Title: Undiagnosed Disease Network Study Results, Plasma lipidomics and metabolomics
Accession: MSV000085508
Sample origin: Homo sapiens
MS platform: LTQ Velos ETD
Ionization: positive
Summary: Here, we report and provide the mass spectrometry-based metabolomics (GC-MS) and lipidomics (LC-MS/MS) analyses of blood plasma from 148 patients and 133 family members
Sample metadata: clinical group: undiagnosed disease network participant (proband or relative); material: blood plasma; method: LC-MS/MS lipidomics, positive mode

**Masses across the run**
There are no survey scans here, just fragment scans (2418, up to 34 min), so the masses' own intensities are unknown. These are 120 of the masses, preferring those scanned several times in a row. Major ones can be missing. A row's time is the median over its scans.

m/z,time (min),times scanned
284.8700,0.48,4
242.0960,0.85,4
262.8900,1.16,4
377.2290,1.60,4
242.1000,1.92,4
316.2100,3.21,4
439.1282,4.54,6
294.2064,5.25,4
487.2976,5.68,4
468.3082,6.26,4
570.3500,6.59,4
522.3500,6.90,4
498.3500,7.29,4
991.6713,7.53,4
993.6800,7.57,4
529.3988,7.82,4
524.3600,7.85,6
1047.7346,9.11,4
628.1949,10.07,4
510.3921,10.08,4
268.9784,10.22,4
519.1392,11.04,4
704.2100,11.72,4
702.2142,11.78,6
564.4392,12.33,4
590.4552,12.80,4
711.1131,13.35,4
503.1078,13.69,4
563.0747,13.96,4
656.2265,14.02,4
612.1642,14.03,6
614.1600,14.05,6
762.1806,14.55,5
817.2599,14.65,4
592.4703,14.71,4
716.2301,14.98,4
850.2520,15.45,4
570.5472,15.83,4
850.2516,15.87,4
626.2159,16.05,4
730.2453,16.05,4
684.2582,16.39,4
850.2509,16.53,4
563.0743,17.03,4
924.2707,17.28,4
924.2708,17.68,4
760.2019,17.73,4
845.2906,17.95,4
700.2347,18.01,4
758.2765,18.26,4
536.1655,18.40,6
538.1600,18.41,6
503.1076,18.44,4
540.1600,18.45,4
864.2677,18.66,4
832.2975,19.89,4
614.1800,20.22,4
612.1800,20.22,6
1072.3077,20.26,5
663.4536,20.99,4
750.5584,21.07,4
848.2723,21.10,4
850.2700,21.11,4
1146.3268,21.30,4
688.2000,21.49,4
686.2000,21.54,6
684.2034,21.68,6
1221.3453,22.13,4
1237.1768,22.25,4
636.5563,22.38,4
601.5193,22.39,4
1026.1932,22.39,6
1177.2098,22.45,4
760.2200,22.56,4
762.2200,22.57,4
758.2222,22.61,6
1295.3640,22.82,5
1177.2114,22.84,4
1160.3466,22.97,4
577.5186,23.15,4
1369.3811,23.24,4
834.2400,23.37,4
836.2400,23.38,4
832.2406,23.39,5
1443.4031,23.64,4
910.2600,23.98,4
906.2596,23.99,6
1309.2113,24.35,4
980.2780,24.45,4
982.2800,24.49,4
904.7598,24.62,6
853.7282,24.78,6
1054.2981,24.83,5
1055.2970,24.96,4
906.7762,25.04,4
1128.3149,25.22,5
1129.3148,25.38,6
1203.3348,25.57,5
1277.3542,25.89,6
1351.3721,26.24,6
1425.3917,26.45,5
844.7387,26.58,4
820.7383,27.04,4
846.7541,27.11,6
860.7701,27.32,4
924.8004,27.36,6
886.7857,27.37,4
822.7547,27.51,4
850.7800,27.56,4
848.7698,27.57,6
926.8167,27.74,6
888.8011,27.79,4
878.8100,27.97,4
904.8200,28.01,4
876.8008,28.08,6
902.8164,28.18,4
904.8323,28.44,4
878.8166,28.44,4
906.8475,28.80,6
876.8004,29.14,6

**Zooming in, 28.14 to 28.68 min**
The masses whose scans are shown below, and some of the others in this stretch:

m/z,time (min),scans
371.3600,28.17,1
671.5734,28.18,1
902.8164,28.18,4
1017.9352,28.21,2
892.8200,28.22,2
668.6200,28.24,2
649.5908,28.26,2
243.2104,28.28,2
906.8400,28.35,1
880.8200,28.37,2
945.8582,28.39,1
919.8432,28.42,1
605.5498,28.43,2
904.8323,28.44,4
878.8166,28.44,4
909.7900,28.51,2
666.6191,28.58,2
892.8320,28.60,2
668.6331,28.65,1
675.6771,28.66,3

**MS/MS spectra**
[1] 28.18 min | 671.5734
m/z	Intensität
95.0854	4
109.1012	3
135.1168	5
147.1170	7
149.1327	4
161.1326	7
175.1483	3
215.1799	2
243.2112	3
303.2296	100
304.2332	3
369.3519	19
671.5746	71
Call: Tentatively the lipid CE 18:2 (C45H76O2, [M+Na]+). Confidence 0.57.
Annotated peaks: m/z 671.5746 C45H76NaO2+ precursor; m/z 369.3519 C27H45+; m/z 303.2296 C18H32NaO2+; m/z 161.1326 C12H17+; m/z 149.1327 C11H17+; m/z 147.1170 C11H15+; m/z 135.1168 C10H15+

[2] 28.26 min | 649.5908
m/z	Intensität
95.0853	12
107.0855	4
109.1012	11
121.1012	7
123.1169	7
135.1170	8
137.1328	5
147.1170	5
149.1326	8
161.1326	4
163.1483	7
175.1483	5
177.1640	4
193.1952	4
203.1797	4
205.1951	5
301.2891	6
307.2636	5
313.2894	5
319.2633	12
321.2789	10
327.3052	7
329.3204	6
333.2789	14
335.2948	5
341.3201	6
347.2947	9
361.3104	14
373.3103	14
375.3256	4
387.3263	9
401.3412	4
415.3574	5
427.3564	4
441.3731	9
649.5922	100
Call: Elutes with scan 1, and the two masses fit one molecule, C45H76O2, as [M+Na]+ there and [M+H]+ here. Tentatively the lipid CE 18:2 (C45H76O2, [M+H]+). Confidence 0.51.
Annotated peaks: m/z 649.5922 C45H77O2+ precursor; m/z 441.3731 C30H49O2+; m/z 427.3564 C29H47O2+; m/z 415.3574 C28H47O2+; m/z 401.3412 C27H45O2+; m/z 387.3263 C26H43O2+; m/z 375.3256 C25H43O2+; m/z 373.3103 C25H41O2+; m/z 361.3104 C24H41O2+; m/z 347.2947 C23H39O2+; m/z 341.3201 C25H41+; m/z 335.2948 C22H39O2+; m/z 333.2789 C22H37O2+; m/z 329.3204 C24H41+; m/z 327.3052 C24H39+; m/z 321.2789 C21H37O2+; m/z 319.2633 C21H35O2+; m/z 313.2894 C23H37+; m/z 307.2636 C20H35O2+; m/z 301.2891 C22H37+; m/z 205.1951 C15H25+; m/z 203.1797 C15H23+; m/z 193.1952 C14H25+; m/z 177.1640 C13H21+; m/z 175.1483 C13H19+; m/z 163.1483 C12H19+; m/z 161.1326 C12H17+; m/z 149.1326 C11H17+; m/z 147.1170 C11H15+; m/z 137.1328 C10H17+; m/z 135.1170 C10H15+; m/z 123.1169 C9H15+; m/z 121.1012 C9H13+; m/z 109.1012 C8H13+; m/z 107.0855 C8H11+; m/z 95.0853 C7H11+

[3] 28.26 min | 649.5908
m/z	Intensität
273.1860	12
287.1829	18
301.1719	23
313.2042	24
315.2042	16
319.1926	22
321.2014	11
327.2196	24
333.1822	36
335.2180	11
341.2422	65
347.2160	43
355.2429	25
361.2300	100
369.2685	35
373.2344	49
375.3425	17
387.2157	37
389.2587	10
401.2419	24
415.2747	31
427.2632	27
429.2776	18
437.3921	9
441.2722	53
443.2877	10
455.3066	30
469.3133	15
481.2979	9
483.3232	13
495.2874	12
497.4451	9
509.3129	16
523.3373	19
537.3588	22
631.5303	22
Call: Appears at about the same time as scan 1, and the two masses fit one molecule, C45H76O2, as [M+Na]+ there and [M+H]+ here. The ion is then C45H77O2+.

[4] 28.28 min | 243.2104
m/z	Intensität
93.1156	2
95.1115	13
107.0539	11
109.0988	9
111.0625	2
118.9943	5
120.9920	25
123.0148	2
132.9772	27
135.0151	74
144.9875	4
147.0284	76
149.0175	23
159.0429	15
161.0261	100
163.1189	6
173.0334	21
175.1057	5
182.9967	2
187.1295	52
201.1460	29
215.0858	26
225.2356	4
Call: Composition C18H27+; not identified further. A better scan would help confirm this. Some main peaks are unassigned, so the spectrum may be mixed.

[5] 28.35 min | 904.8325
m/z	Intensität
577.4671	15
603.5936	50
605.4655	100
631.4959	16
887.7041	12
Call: Tentative composition C57H110NO6+. Some main peaks are unassigned, so the spectrum may be mixed.

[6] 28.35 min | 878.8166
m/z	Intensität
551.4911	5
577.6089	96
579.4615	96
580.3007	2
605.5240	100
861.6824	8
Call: Tentative composition C55H108NO6+. A better scan would help confirm this. Some main peaks are unassigned, so the spectrum may be mixed.

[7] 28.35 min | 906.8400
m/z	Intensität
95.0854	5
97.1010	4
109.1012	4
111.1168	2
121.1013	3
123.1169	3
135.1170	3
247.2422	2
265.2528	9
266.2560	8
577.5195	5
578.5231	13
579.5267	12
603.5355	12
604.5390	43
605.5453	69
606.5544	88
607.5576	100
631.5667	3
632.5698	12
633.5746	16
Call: Tentative composition C57H110NO6+. What was isolated is the M+2 isotope of that ion.

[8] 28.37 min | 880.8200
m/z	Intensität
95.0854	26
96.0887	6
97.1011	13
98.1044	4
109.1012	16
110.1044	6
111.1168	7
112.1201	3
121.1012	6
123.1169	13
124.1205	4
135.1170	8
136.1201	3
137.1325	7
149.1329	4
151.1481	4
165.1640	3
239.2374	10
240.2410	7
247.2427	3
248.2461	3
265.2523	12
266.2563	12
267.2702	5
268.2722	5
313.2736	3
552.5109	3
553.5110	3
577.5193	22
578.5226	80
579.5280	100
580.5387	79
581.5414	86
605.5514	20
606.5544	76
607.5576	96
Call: Composition C55H108NO6+; not identified further. What was isolated is the M+2 isotope of that ion.

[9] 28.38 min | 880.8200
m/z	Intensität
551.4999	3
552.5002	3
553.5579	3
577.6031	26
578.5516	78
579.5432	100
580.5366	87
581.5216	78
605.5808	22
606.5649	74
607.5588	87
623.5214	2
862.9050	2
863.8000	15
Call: Tentative composition C55H108NO6+. What was isolated is the M+2 isotope of that ion.

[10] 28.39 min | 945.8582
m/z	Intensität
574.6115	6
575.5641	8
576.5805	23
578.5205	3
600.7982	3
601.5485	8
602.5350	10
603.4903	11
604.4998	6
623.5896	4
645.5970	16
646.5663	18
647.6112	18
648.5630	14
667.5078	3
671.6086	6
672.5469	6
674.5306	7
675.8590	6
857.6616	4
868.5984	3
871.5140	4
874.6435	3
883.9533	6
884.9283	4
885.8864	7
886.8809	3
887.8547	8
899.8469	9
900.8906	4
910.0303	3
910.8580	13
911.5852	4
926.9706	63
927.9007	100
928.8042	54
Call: Tentative composition C59H113N2O6+. Another ion of the same compound would help confirm this. Some main peaks are unassigned, so the spectrum may be mixed.

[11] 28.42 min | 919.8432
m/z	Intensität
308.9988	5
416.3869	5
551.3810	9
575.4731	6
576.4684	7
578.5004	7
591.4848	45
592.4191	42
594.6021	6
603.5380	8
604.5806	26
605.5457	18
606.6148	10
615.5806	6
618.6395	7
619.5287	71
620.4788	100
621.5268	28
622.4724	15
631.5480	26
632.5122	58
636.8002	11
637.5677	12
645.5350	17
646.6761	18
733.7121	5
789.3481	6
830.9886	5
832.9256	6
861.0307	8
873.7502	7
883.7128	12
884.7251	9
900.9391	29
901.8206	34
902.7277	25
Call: Tentative composition C57H111N2O6+. Another ion of the same compound would help confirm this.

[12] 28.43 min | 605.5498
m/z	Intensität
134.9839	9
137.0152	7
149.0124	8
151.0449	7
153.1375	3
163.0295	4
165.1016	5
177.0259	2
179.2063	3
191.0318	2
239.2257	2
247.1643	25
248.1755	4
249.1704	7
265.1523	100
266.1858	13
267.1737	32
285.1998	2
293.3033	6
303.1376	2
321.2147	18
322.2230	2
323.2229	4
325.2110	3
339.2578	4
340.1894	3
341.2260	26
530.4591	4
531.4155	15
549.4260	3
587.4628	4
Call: Composition C39H73O4+; not identified further. A better scan would help confirm this. Some main peaks are unassigned, so the spectrum may be mixed.

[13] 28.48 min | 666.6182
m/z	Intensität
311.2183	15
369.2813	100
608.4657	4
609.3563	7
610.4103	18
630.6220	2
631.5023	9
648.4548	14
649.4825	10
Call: Tentative composition C45H80NO2+. A better scan would help confirm this.

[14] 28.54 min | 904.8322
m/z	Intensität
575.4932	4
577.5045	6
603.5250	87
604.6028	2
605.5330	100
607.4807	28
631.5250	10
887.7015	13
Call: Tentative composition C57H110NO6+.

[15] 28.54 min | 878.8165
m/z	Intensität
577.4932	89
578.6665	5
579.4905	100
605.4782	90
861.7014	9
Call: Composition C55H108NO6+; not identified further. A better scan would help confirm this. Some main peaks are unassigned, so the spectrum may be mixed.

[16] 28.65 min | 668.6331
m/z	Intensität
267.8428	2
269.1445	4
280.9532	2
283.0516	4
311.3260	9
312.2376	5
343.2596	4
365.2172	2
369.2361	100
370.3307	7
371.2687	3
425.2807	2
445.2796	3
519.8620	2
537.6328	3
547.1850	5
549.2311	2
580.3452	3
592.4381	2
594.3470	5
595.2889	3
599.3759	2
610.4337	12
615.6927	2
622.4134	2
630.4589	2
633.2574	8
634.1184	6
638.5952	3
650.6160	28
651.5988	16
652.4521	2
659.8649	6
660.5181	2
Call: Tentative composition C45H82NO2+. A better scan would help confirm this.

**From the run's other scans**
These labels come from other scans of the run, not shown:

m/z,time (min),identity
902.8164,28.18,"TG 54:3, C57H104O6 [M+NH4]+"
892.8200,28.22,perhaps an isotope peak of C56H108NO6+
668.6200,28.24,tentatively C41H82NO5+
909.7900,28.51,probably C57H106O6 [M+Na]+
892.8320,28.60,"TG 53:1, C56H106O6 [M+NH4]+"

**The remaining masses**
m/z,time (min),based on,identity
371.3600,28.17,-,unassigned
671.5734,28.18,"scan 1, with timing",probably [M+Na]+ of the molecule that gives 649.5908 (tentatively CE 18:2)
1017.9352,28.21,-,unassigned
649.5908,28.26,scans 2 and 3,"tentatively CE 18:2, C45H76O2 [M+H]+"
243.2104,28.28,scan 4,probably C18H27+ (the spectrum may be mixed)
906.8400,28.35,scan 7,perhaps an isotope peak of C57H110NO6+
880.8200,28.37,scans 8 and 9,perhaps an isotope peak of C55H108NO6+
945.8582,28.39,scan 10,tentatively C59H113N2O6+ (the spectrum may be mixed)
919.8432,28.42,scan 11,tentatively C57H111N2O6+
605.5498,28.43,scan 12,probably C39H73O4+ (the spectrum may be mixed)
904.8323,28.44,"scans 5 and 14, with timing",probably [M+NH4]+ of the molecule that gives 909.7900 (C57H106O6)
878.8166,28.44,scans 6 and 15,tentatively C55H108NO6+ (the spectrum may be mixed)
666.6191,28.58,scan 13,tentatively C45H80NO2+
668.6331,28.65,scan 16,tentatively C45H82NO2+
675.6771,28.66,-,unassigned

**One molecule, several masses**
- At 28.26 min, 2 masses probably come from one molecule, tentatively CE 18:2 (C45H76O2): 649.5908 [M+H]+ and 671.5734 [M+Na]+.
- At 28.51 min, 2 masses probably come from one molecule, C57H106O6: 909.7900 [M+Na]+ and 904.8323 [M+NH4]+.